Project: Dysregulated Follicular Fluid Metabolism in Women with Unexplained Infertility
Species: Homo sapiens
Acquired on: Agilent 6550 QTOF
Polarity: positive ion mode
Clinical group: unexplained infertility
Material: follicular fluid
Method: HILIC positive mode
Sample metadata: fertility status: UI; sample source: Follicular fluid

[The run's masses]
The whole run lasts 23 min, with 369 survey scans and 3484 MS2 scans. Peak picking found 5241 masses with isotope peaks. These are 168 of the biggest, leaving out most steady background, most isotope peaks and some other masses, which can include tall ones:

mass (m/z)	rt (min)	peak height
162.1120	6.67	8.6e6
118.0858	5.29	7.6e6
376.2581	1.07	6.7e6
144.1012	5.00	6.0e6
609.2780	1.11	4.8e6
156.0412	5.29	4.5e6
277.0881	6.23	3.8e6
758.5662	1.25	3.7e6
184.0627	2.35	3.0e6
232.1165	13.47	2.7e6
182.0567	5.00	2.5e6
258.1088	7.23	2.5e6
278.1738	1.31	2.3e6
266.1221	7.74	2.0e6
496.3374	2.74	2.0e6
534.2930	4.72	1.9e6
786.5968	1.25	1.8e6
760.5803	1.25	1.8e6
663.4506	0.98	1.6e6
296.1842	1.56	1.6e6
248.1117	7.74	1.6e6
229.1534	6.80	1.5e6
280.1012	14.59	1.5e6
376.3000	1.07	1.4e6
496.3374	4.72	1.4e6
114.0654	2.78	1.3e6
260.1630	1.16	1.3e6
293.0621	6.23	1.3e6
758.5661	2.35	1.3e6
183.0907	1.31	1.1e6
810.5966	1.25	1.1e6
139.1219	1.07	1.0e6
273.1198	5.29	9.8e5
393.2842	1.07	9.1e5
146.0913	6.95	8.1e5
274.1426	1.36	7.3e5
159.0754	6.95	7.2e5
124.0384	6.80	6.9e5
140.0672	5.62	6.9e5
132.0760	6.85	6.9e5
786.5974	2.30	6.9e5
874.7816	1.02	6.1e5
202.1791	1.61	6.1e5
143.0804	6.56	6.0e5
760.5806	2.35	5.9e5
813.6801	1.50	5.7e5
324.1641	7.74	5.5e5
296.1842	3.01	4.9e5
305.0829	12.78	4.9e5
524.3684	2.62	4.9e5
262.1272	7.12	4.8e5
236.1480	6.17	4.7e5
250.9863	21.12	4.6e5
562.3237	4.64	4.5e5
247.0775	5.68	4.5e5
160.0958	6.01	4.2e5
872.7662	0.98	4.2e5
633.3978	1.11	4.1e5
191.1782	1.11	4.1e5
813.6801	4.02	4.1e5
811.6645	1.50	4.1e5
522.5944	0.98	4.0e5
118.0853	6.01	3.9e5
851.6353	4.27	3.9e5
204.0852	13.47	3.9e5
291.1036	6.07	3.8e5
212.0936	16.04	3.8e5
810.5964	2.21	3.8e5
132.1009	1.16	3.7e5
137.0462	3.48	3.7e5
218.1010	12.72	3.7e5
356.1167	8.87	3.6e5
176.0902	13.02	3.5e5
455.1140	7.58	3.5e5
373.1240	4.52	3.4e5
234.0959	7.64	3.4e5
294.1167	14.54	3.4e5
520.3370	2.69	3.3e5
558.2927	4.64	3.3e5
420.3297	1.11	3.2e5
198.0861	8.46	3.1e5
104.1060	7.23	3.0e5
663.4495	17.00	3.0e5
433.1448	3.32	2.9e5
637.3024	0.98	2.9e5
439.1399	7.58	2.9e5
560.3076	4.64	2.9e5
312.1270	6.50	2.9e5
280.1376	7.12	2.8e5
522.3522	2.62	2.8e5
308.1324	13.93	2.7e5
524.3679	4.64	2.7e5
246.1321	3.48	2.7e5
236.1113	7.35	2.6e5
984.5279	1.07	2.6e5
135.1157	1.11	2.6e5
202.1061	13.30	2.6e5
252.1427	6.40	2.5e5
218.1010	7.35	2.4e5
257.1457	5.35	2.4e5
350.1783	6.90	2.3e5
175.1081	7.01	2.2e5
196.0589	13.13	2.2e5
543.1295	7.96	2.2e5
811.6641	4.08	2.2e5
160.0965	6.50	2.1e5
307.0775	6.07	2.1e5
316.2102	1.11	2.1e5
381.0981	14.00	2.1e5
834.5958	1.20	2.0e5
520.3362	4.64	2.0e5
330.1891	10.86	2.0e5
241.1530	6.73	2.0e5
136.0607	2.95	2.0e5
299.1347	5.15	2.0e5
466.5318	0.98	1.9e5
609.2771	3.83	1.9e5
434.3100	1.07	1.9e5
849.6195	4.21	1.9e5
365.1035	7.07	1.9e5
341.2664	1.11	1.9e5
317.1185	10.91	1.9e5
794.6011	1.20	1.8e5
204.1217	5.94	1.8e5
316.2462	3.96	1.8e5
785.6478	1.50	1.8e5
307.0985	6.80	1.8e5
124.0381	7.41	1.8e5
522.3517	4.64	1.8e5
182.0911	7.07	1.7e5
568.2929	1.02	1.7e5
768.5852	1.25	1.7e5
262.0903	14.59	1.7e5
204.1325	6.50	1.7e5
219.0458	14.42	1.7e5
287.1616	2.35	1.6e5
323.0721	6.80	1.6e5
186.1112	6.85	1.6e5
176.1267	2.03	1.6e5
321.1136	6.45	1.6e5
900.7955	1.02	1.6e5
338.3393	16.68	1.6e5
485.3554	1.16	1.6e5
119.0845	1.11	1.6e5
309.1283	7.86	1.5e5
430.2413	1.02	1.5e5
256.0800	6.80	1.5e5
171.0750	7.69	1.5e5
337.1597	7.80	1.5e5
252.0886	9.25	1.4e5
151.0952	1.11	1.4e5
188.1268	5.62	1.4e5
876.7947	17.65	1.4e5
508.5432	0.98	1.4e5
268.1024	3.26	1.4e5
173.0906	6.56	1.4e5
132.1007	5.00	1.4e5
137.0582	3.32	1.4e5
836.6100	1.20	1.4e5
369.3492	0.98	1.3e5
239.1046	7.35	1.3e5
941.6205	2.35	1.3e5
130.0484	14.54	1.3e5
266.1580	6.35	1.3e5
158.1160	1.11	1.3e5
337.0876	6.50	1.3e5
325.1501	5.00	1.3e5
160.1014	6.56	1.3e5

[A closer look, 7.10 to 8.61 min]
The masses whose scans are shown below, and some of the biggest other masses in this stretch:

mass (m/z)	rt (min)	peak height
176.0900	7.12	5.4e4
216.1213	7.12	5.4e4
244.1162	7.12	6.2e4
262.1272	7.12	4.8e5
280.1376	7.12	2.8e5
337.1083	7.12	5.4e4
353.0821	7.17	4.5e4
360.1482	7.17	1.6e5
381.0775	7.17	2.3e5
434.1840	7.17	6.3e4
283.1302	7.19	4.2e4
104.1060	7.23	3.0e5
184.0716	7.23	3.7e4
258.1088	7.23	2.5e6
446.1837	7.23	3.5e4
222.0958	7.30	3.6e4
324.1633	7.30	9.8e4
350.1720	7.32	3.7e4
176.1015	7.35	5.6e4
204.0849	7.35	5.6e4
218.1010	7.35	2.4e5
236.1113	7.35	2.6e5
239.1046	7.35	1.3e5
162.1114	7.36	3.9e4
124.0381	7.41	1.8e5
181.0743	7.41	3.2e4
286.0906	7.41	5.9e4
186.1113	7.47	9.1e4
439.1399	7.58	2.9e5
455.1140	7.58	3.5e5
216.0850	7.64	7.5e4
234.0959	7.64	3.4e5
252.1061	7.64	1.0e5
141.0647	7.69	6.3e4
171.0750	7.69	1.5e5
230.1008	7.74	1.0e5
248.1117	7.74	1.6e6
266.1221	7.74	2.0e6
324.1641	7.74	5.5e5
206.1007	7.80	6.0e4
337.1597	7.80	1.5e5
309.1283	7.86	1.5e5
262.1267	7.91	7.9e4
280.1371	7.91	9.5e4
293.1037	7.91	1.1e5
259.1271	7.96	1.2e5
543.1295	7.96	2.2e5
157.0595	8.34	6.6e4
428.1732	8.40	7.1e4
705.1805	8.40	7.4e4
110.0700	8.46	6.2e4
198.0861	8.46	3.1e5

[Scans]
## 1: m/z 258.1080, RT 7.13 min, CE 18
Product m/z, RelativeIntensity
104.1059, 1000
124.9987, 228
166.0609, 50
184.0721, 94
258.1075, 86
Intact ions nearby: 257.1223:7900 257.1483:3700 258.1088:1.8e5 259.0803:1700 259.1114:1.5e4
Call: Ion formula C8H21NO6P+; adduct and structure open. Estimated probability 1.00.
Peak assignments:
  104.1059 C5H14NO+
  124.9987 C2H6O4P+
  166.0609 C5H13NO3P+
  184.0721 C5H15NO4P+
  258.1075 C8H21NO6P+ (precursor)

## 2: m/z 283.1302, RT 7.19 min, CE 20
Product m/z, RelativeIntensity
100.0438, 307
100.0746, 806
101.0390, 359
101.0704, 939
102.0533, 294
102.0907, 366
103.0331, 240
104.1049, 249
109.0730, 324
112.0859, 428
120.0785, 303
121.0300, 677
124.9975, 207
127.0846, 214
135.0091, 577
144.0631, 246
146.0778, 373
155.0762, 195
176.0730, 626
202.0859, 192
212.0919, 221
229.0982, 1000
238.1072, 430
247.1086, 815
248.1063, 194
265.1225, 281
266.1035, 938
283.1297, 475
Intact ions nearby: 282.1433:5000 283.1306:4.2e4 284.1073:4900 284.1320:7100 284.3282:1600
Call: Ion C10H23N2O5S+, likely [M+H]+ of C10H22N2O5S; structure open. A better scan would help confirm this. Estimated probability 0.72.
Peak assignments:
  100.0746 C5H10NO+
  101.0704 C4H9N2O+
  102.0533 C4H8NO2+
  102.0907 C5H12NO+
  121.0300 C4H9O2S+
  127.0846 C6H11N2O+
  135.0091 C4H7O3S+
  144.0631 C6H10NO3+
  176.0730 C7H14NO2S+
  229.0982 C10H17N2O2S+
  247.1086 C10H19N2O3S+
  266.1035 C10H20NO5S+
  283.1297 C10H23N2O5S+ (precursor)

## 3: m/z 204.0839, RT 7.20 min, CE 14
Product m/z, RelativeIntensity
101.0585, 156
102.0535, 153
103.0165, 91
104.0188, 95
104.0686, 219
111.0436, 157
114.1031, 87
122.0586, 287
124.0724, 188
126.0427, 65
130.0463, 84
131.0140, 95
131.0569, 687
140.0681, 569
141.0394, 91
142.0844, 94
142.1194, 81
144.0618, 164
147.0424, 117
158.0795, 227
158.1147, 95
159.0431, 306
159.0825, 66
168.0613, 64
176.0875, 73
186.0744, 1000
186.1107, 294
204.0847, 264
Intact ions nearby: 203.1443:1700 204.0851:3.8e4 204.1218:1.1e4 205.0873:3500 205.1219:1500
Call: Mass differences fit C2H4O2 to 144.0618, CH2O2 + H2O to 140.0681. By mass alone: 158.0795 C7H12NO3+, 142.0844 C7H12NO2+, 102.0535 C4H8NO2+, 101.0585 C5H9O2+.

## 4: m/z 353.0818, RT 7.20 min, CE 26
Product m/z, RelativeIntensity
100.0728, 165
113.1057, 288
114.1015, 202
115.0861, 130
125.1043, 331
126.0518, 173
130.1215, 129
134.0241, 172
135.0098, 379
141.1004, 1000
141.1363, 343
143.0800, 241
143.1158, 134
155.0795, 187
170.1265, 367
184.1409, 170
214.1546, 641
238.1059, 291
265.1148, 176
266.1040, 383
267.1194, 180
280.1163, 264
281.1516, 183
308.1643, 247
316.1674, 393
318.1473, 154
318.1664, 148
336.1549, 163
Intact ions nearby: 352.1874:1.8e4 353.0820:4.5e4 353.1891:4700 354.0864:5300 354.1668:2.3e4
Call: By mass alone: 155.0795 C7H11N2O2+, 143.0800 C6H11N2O2+, 141.1004 C7H13N2O+, 130.1215 C7H16NO+, 114.1015 C5H12N3+, 113.1057 C6H13N2+.

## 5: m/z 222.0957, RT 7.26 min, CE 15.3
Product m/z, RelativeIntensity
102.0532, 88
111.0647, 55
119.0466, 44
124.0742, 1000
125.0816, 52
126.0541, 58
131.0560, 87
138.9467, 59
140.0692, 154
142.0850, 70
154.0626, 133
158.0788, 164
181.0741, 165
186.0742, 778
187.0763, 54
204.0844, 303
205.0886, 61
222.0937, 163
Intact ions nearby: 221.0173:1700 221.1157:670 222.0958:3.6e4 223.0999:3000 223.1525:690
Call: Ion C8H16NO6+, likely [M+H]+ of C8H15NO6; structure open. Estimated probability 0.92.
Peak assignments:
  102.0532 C4H8NO2+
  124.0742 C7H10NO+
  126.0541 C6H8NO2+
  140.0692 C7H10NO2+
  142.0850 C7H12NO2+
  158.0788 C7H12NO3+
  186.0742 C8H12NO4+
  204.0844 C8H14NO5+
  222.0937 C8H16NO6+ (precursor)

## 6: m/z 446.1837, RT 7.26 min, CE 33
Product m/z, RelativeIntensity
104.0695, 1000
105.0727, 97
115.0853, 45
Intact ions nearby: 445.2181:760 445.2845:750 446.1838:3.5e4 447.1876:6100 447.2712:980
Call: Best ion formula, uncertain: C16H32NO13+. Estimated probability 0.63.
Peak assignments:
  104.0695 C4H10NO2+
Possible structures for C16H31NO13 [M+H]+ (probability):
  OCCN(CCO)OCC1OC(OC2(CO)OC(CO)C(O)C2O)C(O)C(O)C1O, p=14%
  not listed, p=86%

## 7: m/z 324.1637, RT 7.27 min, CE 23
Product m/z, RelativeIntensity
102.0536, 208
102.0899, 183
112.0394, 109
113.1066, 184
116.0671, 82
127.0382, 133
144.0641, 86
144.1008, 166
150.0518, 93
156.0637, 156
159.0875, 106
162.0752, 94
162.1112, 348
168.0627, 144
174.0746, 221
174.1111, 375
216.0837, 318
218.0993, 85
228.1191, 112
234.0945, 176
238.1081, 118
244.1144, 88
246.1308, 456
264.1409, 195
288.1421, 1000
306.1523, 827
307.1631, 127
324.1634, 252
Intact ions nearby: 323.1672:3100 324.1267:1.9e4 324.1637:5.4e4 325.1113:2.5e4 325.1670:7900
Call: Mass differences fit H2O to 306.1523, 2 H2O to 288.1421, C6H10O5 to 162.1112, C6H12O6 to 144.1008. Candidate ion formulas, none certain: C13H26NO8+ 0.81. If right, neutral C13H25NO8, [M+H]+. Assuming C13H26NO8+: fragments: 306.1523 C13H24NO7+, 288.1421 C13H22NO6+, 264.1409 C11H22NO6+, 246.1308 C11H20NO5+, 234.0945 C9H16NO6+, 218.0993 C9H16NO5+, 174.1111 C8H16NO3+, 174.0746 C7H12NO4+, 162.1112 C7H16NO3+, 162.0752 C6H12NO4+, 156.0637 C7H10NO3+, 144.1008 C7H14NO2+, 144.0641 C6H10NO3+, 127.0382 C6H7O3+, 102.0899 C5H12NO+, 102.0536 C4H8NO2+.

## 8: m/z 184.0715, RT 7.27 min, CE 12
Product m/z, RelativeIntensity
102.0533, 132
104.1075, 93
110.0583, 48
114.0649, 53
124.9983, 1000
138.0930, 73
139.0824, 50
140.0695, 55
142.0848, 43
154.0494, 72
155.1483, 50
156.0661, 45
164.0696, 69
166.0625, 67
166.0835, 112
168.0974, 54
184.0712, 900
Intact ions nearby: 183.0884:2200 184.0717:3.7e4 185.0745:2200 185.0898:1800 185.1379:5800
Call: Ion formula C5H15NO4P+; adduct and structure open. Possibly formed in the source. Estimated probability 0.98.
Peak assignments:
  124.9983 C2H6O4P+
  184.0712 C5H15NO4P+ (precursor)

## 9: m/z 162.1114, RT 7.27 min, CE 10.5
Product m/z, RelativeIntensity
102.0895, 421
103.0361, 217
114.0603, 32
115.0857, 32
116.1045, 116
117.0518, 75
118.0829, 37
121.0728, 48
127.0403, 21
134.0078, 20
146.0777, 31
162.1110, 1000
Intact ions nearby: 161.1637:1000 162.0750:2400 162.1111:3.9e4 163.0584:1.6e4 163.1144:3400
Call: Ion formula C7H16NO3+; adduct and structure open. A better scan would help confirm this. Estimated probability 0.98.
Peak assignments:
  102.0895 C5H12NO+
  162.1110 C7H16NO3+ (precursor)

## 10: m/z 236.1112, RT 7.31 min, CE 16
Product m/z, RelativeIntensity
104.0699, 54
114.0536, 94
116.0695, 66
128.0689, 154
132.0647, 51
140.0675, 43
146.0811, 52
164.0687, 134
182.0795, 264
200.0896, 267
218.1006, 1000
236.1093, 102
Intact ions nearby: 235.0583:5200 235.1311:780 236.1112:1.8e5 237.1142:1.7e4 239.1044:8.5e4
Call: Ion C9H18NO6+, likely [M+H]+ of C9H17NO6; structure open. Estimated probability 0.94. Likely class: Carboxylic acids and derivatives.
Peak assignments:
  104.0699 C4H10NO2+
  114.0536 C5H8NO2+
  116.0695 C5H10NO2+
  128.0689 C6H10NO2+
  132.0647 C5H10NO3+
  164.0687 C9H10NO2+
  182.0795 C9H12NO3+
  200.0896 C9H14NO4+
  218.1006 C9H16NO5+
  236.1093 C9H18NO6+ (precursor)

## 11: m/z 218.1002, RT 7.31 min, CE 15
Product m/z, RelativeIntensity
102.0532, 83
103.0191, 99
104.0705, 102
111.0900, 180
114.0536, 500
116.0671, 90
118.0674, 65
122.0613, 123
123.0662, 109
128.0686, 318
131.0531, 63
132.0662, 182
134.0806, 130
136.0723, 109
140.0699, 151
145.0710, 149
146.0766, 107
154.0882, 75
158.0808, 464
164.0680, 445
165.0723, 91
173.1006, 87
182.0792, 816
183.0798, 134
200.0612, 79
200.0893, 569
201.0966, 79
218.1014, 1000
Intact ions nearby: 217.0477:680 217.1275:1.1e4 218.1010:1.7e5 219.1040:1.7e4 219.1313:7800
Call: Comes out with scan 10, and the two masses fit one molecule, C9H17NO6, as [M+H]+ there and [M+H-H2O]+ here. So this ion is probably C9H16NO5+.
Peak assignments:
  102.0532 C4H8NO2+
  104.0705 C4H10NO2+
  114.0536 C5H8NO2+
  123.0662 C7H9NO+•
  128.0686 C6H10NO2+
  134.0806 C5H12NO3+
  140.0699 C7H10NO2+
  164.0680 C9H10NO2+
  182.0792 C9H12NO3+
  200.0893 C9H14NO4+
  218.1014 C9H16NO5+ (precursor)

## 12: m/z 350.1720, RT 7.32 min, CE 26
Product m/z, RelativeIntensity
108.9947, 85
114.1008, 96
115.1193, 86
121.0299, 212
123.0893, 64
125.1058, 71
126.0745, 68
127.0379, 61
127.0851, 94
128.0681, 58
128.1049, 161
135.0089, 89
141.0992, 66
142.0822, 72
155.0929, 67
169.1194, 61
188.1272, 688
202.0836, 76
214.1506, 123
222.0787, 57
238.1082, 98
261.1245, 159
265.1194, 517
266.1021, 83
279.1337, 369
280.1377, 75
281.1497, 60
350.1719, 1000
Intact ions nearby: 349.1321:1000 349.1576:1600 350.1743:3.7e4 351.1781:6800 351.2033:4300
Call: By mass alone: 127.0851 C6H11N2O+, 127.0379 C6H7O3+, 125.1058 C7H13N2+.

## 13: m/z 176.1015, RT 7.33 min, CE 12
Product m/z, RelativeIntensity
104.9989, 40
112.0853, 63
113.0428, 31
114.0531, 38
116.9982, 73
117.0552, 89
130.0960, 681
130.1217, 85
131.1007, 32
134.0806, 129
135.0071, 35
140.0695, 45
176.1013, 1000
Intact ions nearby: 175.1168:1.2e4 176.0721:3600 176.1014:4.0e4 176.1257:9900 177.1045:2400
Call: Likely Citrulline, NC(=O)NCCCC(N)C(=O)O (C6H13N3O3, [M+H]+). A better scan would help confirm this. Estimated probability 0.80.
Peak assignments:
  112.0853 C5H10N3+
  114.0531 C5H8NO2+
  130.0960 C5H12N3O+
  134.0806 C5H12NO3+
  176.1013 C6H14N3O3+ (precursor)
Possible structures for C6H13N3O3 [M+H]+ (probability):
  Citrulline, NC(=O)NCCCC(N)C(=O)O, p=80%
  not listed, p=20%

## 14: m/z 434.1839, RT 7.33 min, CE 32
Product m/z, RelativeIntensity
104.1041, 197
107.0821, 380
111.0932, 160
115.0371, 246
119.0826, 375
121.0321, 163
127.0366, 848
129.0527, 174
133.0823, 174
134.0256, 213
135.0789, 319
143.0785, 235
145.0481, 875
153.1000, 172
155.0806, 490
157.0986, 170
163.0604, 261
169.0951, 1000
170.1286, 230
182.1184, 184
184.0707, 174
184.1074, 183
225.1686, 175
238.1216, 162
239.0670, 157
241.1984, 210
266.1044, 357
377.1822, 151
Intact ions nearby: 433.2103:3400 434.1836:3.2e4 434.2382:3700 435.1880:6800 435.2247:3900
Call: By mass alone: 169.0951 C8H13N2O2+, 145.0481 C6H9O4+, 135.0789 C9H11O+.

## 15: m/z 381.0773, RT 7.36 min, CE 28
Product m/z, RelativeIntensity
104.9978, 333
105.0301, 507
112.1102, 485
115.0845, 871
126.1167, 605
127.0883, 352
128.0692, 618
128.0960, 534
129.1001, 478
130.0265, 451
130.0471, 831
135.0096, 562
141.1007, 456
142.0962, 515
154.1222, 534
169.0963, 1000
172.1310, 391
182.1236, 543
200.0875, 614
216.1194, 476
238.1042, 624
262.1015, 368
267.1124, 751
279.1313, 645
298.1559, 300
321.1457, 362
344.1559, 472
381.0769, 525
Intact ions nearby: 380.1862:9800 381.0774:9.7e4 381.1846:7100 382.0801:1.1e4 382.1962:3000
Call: By mass alone: 142.0962 C6H12N3O+, 141.1007 C7H13N2O+, 128.0692 C6H10NO2+.

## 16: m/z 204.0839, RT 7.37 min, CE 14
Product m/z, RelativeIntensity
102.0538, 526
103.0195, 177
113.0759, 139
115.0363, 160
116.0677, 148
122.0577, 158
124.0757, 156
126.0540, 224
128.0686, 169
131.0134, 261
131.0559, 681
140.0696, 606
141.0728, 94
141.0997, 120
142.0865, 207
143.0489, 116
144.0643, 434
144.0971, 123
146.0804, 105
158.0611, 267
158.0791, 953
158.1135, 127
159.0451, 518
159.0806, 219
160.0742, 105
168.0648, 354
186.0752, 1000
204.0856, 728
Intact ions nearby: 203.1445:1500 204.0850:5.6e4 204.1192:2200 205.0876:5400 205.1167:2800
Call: Elutes with scan 5, and the two masses fit one molecule, C8H15NO6, as [M+H]+ there and [M+H-H2O]+ here. Without that clue: Mass differences fit CH2O2 to 158.0791. By mass alone: 144.0643 C6H10NO3+, 140.0696 C7H10NO2+, 126.0540 C6H8NO2+, 102.0538 C4H8NO2+.

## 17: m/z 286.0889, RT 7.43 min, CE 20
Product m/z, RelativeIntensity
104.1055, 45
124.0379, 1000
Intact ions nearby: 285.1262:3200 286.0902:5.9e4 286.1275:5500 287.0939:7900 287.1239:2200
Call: Ion formula C12H16NO7+; adduct and structure open. Estimated probability 1.00.
Peak assignments:
  124.0379 C6H6NO2+
Possible structures for C12H16NO7 [M]+ (probability):
  N-Glucosylnicotinate, O=C(O)c1ccc[n+](C2OC(CO)C(O)C(O)C2O)c1, p=42%
  not listed, p=58%

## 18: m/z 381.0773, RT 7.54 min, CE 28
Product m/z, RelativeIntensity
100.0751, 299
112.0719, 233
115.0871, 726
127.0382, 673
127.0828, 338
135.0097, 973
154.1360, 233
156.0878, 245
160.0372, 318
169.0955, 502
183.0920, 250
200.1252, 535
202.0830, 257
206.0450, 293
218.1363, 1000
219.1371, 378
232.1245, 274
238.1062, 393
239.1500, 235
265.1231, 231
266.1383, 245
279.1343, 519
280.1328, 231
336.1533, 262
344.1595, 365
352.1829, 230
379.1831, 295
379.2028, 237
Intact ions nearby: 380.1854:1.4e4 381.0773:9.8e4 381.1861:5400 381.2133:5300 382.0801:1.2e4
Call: By mass alone: 169.0955 C8H13N2O2+, 100.0751 C5H10NO+.

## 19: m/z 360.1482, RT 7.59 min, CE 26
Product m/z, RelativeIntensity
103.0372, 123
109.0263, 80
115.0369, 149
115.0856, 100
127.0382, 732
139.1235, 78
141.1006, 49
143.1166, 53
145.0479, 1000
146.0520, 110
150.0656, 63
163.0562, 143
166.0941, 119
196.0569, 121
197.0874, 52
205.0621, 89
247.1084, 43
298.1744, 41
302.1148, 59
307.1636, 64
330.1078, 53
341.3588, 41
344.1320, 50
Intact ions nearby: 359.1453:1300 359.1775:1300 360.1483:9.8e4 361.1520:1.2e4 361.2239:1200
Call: By mass alone: 145.0479 C6H9O4+, 143.1166 C7H15N2O+, 127.0382 C6H7O3+, 115.0856 C5H11N2O+.

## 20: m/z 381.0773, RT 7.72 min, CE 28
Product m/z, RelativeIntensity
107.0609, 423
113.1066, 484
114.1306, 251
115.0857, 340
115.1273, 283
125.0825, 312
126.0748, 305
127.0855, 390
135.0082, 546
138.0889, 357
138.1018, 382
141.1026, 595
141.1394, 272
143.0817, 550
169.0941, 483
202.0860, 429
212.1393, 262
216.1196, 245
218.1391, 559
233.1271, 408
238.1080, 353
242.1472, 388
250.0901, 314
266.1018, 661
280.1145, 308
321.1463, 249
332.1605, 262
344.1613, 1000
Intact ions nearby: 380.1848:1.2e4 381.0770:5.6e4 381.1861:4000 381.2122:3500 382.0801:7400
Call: By mass alone: 127.0855 C6H11N2O+, 115.0857 C5H11N2O+, 113.1066 C6H13N2+.

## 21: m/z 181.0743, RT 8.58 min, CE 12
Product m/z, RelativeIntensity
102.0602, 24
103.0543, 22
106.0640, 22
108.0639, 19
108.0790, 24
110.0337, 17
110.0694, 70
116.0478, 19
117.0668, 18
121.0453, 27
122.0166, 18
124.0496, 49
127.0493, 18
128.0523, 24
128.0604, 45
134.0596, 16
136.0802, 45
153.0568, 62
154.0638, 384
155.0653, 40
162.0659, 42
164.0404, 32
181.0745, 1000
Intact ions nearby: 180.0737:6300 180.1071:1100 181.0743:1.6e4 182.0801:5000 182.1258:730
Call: Best ion formula, uncertain: C12H9N2+. The call may need more than this one scan. Estimated probability 0.74.
Peak assignments:
  116.0478 C8H6N+
  128.0604 C10H8+•
  154.0638 C11H8N+
  181.0745 C12H9N2+ (precursor)
Possible structures for C12H8N2 [M+H]+ (probability):
  1,10-Phenanthroline, c1cnc2c(c1)ccc1cccnc12, p=19%
  not listed, p=81%

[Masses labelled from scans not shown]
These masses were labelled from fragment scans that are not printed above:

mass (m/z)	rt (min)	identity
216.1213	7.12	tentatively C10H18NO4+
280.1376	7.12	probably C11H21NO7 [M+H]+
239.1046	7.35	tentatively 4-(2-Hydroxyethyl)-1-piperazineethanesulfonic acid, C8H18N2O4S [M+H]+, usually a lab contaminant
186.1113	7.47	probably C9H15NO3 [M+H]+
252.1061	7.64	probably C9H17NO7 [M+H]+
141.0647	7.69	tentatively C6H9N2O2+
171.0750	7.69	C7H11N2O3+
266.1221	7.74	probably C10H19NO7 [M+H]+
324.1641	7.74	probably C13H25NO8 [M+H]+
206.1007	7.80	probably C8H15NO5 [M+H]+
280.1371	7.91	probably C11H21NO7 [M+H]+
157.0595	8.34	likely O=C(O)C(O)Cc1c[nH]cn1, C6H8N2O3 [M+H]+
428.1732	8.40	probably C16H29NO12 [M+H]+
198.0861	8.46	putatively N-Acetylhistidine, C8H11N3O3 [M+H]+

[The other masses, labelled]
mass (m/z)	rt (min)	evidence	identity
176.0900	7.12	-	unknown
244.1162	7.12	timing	probably [M+H-2H2O]+ of the molecule that gives 280.1376 (C11H21NO7)
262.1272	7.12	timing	probably [M+H-H2O]+ of the molecule that gives 280.1376 (C11H21NO7)
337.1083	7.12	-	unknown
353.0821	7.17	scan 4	unknown
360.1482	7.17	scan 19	unknown
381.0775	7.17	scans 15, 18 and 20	unknown
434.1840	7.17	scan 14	unknown
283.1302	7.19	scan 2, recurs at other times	probably C10H22N2O5S [M+H]+ (perhaps background, or a peak's tail)
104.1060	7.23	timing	probably an in-source fragment of the molecule that gives 258.1088 (C8H21NO6P+)
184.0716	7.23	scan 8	probably C5H15NO4P+
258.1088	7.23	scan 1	C8H21NO6P+
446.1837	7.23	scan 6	tentatively C16H32NO13+
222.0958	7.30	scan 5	probably C8H15NO6 [M+H]+
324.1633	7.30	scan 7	unknown
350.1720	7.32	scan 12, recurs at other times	unknown (perhaps background, or a peak's tail)
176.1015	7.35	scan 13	likely Citrulline, C6H13N3O3 [M+H]+
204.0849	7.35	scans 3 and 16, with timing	probably [M+H-H2O]+ of the molecule that gives 222.0958 (C8H15NO6)
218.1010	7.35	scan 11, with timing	probably [M+H-H2O]+ of the molecule that gives 236.1113 (C9H17NO6)
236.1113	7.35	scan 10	probably C9H17NO6 [M+H]+
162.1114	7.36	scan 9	probably C7H16NO3+
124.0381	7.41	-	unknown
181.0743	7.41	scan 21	tentatively C12H9N2+
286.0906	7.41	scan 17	C12H16NO7+
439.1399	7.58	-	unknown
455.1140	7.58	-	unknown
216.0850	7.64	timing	probably [M+H-2H2O]+ of the molecule that gives 252.1061 (C9H17NO7)
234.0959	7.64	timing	probably [M+H-H2O]+ of the molecule that gives 252.1061 (C9H17NO7)
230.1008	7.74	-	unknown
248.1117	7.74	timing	probably [M+H-H2O]+ of the molecule that gives 266.1221 (C10H19NO7)
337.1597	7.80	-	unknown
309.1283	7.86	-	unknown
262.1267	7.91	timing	probably [M+H-H2O]+ of the molecule that gives 280.1371 (C11H21NO7)
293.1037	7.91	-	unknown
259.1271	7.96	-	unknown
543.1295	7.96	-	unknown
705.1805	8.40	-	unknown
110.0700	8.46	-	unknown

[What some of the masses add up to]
- At 7.12 min, 3 masses probably come from one molecule, C11H21NO7: 280.1376 [M+H]+, 262.1272 [M+H-H2O]+ and 244.1162 [M+H-2H2O]+.
- At 7.30 min, 2 masses probably come from one molecule, C8H15NO6: 222.0958 [M+H]+ and 204.0849 [M+H-H2O]+.
- At 7.35 min, 2 masses probably come from one molecule, C9H17NO6: 236.1113 [M+H]+ and 218.1010 [M+H-H2O]+.
- At 7.64 min, 3 masses probably come from one molecule, C9H17NO7: 252.1061 [M+H]+, 234.0959 [M+H-H2O]+ and 216.0850 [M+H-2H2O]+.
- At 7.74 min, 2 masses probably come from one molecule, C10H19NO7: 266.1221 [M+H]+ and 248.1117 [M+H-H2O]+.
- At 7.91 min, 2 masses probably come from one molecule, C11H21NO7: 280.1371 [M+H]+ and 262.1267 [M+H-H2O]+.